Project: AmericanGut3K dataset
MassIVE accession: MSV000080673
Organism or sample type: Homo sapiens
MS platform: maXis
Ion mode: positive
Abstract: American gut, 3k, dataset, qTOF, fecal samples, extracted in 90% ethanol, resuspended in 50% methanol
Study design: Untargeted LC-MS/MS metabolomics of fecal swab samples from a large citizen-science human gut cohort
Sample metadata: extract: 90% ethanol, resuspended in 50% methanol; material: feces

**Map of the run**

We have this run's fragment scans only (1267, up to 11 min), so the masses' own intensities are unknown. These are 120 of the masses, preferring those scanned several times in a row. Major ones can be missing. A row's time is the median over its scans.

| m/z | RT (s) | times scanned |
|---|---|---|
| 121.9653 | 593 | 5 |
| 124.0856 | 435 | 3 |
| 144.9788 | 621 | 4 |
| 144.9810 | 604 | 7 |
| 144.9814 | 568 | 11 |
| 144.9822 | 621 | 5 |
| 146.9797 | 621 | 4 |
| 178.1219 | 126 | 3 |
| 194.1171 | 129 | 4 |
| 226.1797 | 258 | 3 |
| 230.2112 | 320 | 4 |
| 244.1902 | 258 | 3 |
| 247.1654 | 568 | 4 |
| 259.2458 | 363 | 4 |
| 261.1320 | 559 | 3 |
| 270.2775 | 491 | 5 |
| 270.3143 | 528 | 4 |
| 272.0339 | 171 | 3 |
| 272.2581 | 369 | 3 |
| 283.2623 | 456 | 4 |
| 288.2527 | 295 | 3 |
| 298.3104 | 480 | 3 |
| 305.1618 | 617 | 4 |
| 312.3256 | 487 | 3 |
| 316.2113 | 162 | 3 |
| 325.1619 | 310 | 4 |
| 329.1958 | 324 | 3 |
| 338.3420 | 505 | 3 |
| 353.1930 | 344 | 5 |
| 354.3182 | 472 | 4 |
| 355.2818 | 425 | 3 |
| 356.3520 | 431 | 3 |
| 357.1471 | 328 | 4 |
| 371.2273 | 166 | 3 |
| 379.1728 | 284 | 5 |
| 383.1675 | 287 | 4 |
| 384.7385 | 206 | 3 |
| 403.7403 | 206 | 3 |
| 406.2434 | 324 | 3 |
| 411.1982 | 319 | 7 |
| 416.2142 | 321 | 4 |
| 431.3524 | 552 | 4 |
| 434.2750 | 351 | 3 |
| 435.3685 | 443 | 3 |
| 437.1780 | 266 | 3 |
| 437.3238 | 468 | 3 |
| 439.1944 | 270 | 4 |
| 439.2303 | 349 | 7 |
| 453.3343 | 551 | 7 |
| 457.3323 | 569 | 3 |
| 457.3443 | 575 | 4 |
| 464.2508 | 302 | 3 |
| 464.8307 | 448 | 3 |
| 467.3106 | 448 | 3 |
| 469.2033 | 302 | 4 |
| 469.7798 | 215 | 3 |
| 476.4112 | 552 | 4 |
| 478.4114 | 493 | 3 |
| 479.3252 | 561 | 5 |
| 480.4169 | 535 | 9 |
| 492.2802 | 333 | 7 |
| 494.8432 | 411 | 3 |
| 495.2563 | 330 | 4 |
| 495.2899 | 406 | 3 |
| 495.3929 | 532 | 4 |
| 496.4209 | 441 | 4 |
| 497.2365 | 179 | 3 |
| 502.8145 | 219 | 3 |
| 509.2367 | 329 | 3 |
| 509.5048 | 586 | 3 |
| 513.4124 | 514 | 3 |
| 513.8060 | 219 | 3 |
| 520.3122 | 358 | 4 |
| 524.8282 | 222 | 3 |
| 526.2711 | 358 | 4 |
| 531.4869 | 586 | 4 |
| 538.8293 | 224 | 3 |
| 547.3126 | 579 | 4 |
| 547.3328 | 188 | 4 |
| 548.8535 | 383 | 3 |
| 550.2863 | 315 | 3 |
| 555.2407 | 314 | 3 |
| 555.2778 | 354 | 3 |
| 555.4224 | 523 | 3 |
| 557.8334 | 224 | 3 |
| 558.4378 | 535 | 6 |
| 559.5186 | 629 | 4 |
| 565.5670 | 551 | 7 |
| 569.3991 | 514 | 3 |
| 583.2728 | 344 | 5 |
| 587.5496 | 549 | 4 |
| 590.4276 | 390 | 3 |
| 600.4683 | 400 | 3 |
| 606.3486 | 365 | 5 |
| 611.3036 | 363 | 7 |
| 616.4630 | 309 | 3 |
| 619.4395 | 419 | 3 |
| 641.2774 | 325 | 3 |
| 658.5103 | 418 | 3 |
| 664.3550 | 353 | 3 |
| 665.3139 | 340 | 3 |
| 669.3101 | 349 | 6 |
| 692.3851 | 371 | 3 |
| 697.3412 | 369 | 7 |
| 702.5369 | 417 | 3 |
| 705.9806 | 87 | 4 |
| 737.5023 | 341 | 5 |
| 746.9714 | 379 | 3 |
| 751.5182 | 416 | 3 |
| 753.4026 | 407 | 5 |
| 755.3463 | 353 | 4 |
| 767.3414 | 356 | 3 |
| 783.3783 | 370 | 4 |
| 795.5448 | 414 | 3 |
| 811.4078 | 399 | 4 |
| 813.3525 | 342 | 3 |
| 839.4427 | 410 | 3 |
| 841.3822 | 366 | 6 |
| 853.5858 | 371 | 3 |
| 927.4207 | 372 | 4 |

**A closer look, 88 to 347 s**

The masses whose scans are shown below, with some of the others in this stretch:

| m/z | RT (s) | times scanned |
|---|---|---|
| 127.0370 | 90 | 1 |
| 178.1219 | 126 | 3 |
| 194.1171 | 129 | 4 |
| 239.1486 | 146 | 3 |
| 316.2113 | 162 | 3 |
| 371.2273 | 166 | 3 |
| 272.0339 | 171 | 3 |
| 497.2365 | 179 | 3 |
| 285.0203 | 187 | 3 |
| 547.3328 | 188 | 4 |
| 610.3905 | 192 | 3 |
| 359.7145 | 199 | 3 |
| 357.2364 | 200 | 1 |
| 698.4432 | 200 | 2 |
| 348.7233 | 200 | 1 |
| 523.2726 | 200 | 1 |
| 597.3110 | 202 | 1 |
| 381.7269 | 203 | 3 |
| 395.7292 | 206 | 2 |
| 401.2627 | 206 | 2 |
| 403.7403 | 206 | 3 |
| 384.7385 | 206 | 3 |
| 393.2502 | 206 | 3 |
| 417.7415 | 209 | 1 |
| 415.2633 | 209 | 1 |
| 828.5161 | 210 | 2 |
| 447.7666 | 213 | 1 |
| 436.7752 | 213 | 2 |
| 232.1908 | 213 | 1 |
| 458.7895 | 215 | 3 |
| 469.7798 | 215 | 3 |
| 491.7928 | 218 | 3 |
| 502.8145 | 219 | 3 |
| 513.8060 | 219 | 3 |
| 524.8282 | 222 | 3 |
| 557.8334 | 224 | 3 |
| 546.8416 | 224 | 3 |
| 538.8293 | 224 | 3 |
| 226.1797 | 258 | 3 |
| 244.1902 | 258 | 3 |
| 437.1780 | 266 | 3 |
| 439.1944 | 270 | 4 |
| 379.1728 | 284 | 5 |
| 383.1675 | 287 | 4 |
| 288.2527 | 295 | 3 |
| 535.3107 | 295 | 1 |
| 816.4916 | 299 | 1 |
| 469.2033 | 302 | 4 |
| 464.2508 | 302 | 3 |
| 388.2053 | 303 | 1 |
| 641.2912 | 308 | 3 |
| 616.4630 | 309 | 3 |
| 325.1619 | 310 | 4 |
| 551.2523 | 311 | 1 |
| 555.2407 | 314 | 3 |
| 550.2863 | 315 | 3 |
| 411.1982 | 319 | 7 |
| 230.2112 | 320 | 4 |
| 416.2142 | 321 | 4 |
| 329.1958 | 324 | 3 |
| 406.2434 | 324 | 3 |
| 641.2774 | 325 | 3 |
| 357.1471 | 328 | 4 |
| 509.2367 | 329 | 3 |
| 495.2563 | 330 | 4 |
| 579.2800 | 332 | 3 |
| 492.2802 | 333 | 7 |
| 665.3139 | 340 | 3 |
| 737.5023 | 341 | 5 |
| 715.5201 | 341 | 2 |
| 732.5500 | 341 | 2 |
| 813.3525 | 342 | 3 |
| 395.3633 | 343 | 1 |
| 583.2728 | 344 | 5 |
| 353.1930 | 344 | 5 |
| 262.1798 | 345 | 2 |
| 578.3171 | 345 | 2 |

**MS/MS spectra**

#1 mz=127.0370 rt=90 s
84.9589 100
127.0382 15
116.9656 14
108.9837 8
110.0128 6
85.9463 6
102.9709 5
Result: Reads as inorganic or metal-containing ion.

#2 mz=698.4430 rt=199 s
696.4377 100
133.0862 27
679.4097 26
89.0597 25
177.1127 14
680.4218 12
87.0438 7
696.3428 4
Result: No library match. No formula scored well. Low-mass fragments fit 133.0862 C6H13O3+, 89.0597 C4H9O2+, 87.0438 C4H7O2+. Possible markers: 133.0862 (polyethylene glycol unit), 89.0597 (polyethylene glycol unit).

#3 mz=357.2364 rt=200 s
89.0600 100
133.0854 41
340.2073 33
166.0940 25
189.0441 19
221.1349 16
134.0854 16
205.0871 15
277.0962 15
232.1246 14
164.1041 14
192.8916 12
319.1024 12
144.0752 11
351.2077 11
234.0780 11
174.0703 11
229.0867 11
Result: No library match. No formula scored well. Low-mass fragments fit 89.0600 C4H9O2+. Possible markers: 89.0600 (polyethylene glycol unit).

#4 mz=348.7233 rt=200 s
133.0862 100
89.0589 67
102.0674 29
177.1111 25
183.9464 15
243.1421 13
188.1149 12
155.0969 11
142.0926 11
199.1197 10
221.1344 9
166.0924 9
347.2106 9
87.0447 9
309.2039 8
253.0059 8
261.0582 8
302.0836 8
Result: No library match. No formula scored well. Low-mass fragments fit 133.0862 C6H13O3+, 89.0589 C4H9O2+, 87.0447 C4H7O2+. Possible markers: 133.0862 (polyethylene glycol unit), 89.0589 (polyethylene glycol unit).

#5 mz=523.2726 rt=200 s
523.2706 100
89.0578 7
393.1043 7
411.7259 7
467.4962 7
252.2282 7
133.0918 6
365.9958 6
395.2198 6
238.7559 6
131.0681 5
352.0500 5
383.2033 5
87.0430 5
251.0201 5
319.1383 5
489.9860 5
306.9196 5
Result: Ion formula probably C22H44NaO12+. This ion alone may not settle the call.

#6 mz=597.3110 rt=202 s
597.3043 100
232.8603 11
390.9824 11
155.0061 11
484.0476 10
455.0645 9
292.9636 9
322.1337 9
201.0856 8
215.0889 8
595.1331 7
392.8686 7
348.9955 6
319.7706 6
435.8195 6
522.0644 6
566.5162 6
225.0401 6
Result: Ion formula probably C25H50NaO14+. This ion alone may not settle the call.

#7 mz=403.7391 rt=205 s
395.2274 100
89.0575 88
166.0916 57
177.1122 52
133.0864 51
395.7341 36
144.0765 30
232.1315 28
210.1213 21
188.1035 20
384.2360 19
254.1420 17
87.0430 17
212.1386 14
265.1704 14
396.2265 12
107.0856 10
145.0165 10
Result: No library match. No formula scored well. Low-mass fragments fit 133.0864 C6H13O3+, 107.0856 C8H11+, 87.0430 C4H7O2+. Possible markers: 133.0864 (polyethylene glycol unit).

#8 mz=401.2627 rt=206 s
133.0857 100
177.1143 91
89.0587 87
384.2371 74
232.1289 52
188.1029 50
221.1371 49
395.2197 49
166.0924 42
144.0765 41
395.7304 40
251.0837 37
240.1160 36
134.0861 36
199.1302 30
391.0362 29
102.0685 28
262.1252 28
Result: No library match. No formula scored well. Precursor loses NH3 to 384.2371. Low-mass fragments fit 89.0587 C4H9O2+. Possible markers: 89.0587 (polyethylene glycol unit).

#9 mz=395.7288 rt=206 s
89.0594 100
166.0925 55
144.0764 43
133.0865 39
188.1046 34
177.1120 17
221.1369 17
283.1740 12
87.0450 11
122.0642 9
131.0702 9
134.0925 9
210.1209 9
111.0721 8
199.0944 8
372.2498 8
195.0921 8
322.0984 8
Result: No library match. No formula scored well. Low-mass fragments fit 133.0865 C6H13O3+, 89.0594 C4H9O2+. Possible markers: 133.0865 (polyethylene glycol unit), 89.0594 (polyethylene glycol unit).

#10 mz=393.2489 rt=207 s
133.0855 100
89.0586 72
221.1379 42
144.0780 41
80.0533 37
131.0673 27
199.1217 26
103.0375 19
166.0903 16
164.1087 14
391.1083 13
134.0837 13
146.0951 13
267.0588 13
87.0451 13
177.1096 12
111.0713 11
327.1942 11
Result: Ion formula probably C19H37O8+.

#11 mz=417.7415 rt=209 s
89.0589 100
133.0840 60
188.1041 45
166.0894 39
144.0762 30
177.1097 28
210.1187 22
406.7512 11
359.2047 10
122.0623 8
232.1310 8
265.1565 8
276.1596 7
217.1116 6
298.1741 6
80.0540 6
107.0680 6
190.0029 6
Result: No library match. No formula scored well. Low-mass fragments fit 144.0762 C5H10N3O2+, 89.0589 C4H9O2+. Possible markers: 89.0589 (polyethylene glycol unit).

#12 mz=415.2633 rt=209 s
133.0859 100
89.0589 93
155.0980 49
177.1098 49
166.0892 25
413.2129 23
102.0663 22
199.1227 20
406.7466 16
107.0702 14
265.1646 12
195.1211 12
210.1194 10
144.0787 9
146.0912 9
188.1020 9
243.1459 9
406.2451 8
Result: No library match. No formula scored well. Low-mass fragments fit 146.0912 C5H12N3O2+, 133.0859 C6H13O3+, 107.0702 C4H11O3+, 89.0589 C4H9O2+. Possible markers: 133.0859 (polyethylene glycol unit), 89.0589 (polyethylene glycol unit).

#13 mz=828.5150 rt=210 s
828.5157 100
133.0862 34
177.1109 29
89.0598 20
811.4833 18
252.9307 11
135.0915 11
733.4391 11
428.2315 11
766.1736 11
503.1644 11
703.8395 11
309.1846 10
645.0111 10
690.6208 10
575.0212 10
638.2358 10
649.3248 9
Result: Ion formula probably C36H78NO19+.

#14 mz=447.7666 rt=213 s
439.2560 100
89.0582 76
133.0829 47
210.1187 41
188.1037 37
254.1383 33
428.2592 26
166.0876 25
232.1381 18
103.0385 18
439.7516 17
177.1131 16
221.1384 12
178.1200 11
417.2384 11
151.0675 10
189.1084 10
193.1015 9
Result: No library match. No formula scored well. Low-mass fragments fit 103.0385 C4H7O3+.

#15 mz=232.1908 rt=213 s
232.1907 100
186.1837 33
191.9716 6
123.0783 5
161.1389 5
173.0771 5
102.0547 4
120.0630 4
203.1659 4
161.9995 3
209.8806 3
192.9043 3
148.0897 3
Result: Ion formula probably C12H26NO3+.
Peak assignments:
- m/z 102.0547 C4H8NO2+
- m/z 186.1837 C11H24NO+ (CH2O2 lost)
- m/z 232.1907 C12H26NO3+ (precursor)

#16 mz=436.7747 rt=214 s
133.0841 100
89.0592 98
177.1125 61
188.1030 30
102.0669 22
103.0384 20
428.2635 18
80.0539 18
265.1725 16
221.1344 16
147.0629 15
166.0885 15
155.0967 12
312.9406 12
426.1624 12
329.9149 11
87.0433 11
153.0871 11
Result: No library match. No formula scored well. Low-mass fragments fit 103.0384 C4H7O3+, 89.0592 C4H9O2+, 87.0433 C4H7O2+. Possible markers: 89.0592 (polyethylene glycol unit).

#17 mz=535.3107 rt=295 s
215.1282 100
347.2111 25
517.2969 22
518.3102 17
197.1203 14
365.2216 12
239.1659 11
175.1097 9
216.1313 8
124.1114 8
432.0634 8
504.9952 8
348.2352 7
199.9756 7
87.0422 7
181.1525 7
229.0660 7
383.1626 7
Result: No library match. No formula scored well. Precursor loses H2O to 517.2969. Low-mass fragments fit 124.1114 C8H14N+.

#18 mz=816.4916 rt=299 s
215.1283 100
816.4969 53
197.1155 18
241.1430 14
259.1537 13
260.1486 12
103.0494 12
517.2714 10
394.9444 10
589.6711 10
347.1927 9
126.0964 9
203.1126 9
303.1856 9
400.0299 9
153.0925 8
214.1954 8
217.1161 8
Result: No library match. No formula scored well. Low-mass fragments fit 103.0494 C3H7N2O2+.

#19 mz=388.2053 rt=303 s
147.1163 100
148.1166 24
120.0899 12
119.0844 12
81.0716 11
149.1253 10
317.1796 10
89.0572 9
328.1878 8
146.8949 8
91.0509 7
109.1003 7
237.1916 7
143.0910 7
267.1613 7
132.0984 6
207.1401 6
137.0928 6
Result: Ion formula probably C21H30N3O2S+.
Peak assignments:
- m/z 91.0509 C2H7N2O2+
- m/z 109.1003 C8H13+
- m/z 119.0844 C9H11+
- m/z 147.1163 C11H15+
- m/z 207.1401 C10H23O2S+
- m/z 317.1796 C19H27NOS+•

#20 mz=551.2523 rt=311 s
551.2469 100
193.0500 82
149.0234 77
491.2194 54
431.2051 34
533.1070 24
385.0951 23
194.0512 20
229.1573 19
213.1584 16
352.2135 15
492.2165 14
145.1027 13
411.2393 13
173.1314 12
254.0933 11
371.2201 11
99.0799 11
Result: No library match. No formula scored well.

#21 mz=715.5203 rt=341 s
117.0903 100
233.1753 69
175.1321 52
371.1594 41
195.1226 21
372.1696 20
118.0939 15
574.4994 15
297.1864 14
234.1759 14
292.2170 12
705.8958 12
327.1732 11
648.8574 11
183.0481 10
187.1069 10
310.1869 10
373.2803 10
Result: [M+H]+ of C36H74O13, probably PPG (12), CC(O)COC(C)COC(C)COC(C)COC(C)COC(C)COC(C)COC(C)COC(C)COC(C)COC(C)COC(C)CO. Class: Organooxygen compounds.
Structure candidates for C36H74O13 [M+H]+, most likely first:
- 85% PPG (12), CC(O)COC(C)COC(C)COC(C)COC(C)COC(C)COC(C)COC(C)COC(C)COC(C)COC(C)COC(C)CO
- 15% none of these
Peak assignments:
- m/z 117.0903 C6H13O2+
- m/z 175.1321 C9H19O3+
- m/z 195.1226 C8H19O5+
- m/z 233.1753 C12H25O4+
- m/z 292.2170 C22H28+•

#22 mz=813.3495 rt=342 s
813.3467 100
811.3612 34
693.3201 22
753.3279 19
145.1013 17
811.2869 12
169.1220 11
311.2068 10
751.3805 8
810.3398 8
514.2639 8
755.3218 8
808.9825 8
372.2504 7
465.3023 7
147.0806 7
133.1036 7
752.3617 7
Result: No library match. No formula scored well. Precursor loses C2H4O2 to 753.3279. Low-mass fragments fit 145.1013 C11H13+.

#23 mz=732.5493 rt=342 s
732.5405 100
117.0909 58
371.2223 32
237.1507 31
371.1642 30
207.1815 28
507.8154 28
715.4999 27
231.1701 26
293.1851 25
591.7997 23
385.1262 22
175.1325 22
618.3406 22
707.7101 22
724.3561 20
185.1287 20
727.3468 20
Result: Comes out with scan 21, and the two masses fit one molecule, C36H74O13, as [M+H]+ there and [M+NH4]+ here. So this ion is probably C36H78NO13+.

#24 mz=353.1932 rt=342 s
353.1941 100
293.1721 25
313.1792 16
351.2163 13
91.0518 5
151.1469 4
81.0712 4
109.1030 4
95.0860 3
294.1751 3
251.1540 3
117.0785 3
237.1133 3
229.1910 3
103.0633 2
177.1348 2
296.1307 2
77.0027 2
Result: Ion formula probably C17H30NaO6+.

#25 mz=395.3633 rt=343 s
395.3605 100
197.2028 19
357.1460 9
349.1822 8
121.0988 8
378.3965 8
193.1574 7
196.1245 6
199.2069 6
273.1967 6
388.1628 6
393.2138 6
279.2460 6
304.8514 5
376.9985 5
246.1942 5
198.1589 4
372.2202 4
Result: Ion formula probably C24H47N2O2+. This scan alone may not settle the call.

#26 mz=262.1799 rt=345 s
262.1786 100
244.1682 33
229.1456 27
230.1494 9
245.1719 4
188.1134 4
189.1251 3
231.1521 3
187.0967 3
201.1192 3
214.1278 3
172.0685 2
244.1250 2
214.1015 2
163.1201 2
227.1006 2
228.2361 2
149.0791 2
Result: C16H24NO2+; most likely C16H23NO2 as [M+H]+. No structure assigned. This scan alone may not settle the call.
Peak assignments:
- m/z 229.1456 C15H19NO+•
- m/z 244.1682 C16H22NO+ (H2O lost)
- m/z 262.1786 C16H24NO2+ (precursor)

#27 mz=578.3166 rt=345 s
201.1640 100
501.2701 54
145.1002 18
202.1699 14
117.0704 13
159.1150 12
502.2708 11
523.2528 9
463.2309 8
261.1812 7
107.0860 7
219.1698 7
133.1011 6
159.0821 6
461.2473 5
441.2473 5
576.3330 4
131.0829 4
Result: Ion formula probably C27H48NO12+.
Peak assignments:
- m/z 107.0860 C8H11+
- m/z 117.0704 C9H9+
- m/z 133.1011 C10H13+
- m/z 145.1002 C11H13+
- m/z 201.1640 C15H21+
- m/z 441.2473 C23H37O8+
- m/z 463.2309 C25H35O8+
- m/z 501.2701 C25H41O10+ (C2H7NO2 lost)

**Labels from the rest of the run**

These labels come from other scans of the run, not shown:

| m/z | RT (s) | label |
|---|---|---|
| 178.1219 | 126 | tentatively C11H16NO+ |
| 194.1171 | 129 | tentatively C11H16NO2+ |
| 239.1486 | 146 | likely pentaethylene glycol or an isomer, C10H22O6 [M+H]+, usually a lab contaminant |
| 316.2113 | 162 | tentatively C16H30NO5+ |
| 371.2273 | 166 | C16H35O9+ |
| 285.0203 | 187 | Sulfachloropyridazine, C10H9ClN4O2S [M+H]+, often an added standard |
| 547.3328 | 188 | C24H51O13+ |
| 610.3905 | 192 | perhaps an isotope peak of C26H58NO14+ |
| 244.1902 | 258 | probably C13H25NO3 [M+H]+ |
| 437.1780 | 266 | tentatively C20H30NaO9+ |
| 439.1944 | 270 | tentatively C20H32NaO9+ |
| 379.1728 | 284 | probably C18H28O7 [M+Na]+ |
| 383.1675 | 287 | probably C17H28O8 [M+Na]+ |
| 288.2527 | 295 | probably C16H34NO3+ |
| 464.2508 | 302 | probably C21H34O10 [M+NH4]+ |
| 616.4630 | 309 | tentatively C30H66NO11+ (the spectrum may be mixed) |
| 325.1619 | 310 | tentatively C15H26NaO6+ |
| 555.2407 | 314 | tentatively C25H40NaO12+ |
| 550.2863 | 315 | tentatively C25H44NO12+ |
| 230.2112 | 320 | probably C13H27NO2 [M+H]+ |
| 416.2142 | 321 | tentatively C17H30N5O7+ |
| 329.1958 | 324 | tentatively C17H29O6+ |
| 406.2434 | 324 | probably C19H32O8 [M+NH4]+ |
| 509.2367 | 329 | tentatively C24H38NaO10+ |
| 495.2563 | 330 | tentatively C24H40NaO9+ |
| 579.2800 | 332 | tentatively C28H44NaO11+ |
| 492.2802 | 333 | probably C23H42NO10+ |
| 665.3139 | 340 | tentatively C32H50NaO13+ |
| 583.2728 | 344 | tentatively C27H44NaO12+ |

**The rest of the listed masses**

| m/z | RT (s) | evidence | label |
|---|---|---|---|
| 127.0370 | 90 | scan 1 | probably an inorganic or metal-containing ion |
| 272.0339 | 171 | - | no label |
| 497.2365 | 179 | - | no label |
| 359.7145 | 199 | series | likely a PEG-type polymer or detergent, one of a series with steps of C2H4O |
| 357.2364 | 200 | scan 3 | no label |
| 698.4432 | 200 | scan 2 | no label |
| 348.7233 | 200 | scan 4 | no label |
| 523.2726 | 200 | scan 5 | tentatively C22H44NaO12+ |
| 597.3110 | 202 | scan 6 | tentatively C25H50NaO14+ |
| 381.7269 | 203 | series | likely a PEG-type polymer or detergent, one of a series with steps of C2H4O |
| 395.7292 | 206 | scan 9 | no label |
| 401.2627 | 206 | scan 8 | no label |
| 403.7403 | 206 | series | likely a PEG-type polymer or detergent, one of a series with steps of C2H4O |
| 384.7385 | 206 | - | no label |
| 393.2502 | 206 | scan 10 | tentatively C19H37O8+ |
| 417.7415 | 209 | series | likely a PEG-type polymer or detergent, one of a series with steps of C2H4O |
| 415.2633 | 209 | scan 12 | no label |
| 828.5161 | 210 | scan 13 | tentatively C36H78NO19+ |
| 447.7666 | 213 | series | likely a PEG-type polymer or detergent, one of a series with steps of C2H4O |
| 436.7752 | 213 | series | likely a PEG-type polymer or detergent, one of a series with steps of C2H4O |
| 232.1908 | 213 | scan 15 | tentatively C12H26NO3+ |
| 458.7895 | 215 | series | likely a PEG-type polymer or detergent, one of a series with steps of C2H4O |
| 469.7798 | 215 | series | likely a PEG-type polymer or detergent, one of a series with steps of C2H4O |
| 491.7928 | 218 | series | likely a PEG-type polymer or detergent, one of a series with steps of C2H4O |
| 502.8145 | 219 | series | likely a PEG-type polymer or detergent, one of a series with steps of C2H4O |
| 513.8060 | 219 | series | likely a PEG-type polymer or detergent, one of a series with steps of C2H4O |
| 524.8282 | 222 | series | likely a PEG-type polymer or detergent, one of a series with steps of C2H4O |
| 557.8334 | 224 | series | likely a PEG-type polymer or detergent, one of a series with steps of C2H4O |
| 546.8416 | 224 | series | likely a PEG-type polymer or detergent, one of a series with steps of C2H4O |
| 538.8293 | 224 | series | likely a PEG-type polymer or detergent, one of a series with steps of C2H4O |
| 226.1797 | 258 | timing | probably [M+H-H2O]+ of the molecule that gives 244.1902 (C13H25NO3) |
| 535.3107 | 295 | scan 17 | no label |
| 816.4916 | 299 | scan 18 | no label |
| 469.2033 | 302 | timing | probably [M+Na]+ of the molecule that gives 464.2508 (C21H34O10) |
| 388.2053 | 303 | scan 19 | tentatively C21H30N3O2S+ |
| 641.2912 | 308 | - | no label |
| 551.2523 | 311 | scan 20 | no label |
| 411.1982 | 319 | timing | probably [M+Na]+ of the molecule that gives 406.2434 (C19H32O8) |
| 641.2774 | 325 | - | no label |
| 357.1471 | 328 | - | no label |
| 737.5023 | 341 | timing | probably [M+Na]+ of the molecule that gives 715.5201 (likely PPG (12)), usually a lab contaminant |
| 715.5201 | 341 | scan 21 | likely PPG (12), C36H74O13 [M+H]+, usually a lab contaminant |
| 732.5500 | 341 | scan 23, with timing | probably [M+NH4]+ of the molecule that gives 715.5201 (likely PPG (12)), usually a lab contaminant |
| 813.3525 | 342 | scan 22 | no label |
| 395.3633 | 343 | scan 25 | tentatively C24H47N2O2+ |
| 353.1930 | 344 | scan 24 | tentatively C17H30NaO6+ |
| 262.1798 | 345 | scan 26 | probably C16H23NO2 [M+H]+ |
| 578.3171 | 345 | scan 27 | tentatively C27H48NO12+ |

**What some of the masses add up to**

- At 258 s, 2 masses probably come from one molecule, C13H25NO3: 244.1902 [M+H]+ and 226.1797 [M+H-H2O]+.
- At 302 s, 2 masses probably come from one molecule, C21H34O10: 464.2508 [M+NH4]+ and 469.2033 [M+Na]+.
- At 324 s, 2 masses probably come from one molecule, C19H32O8: 406.2434 [M+NH4]+ and 411.1982 [M+Na]+.
- At 341 s, 3 masses probably come from one molecule, likely PPG (12) (C36H74O13), usually a lab contaminant: 715.5201 [M+H]+, 737.5023 [M+Na]+ and 732.5500 [M+NH4]+.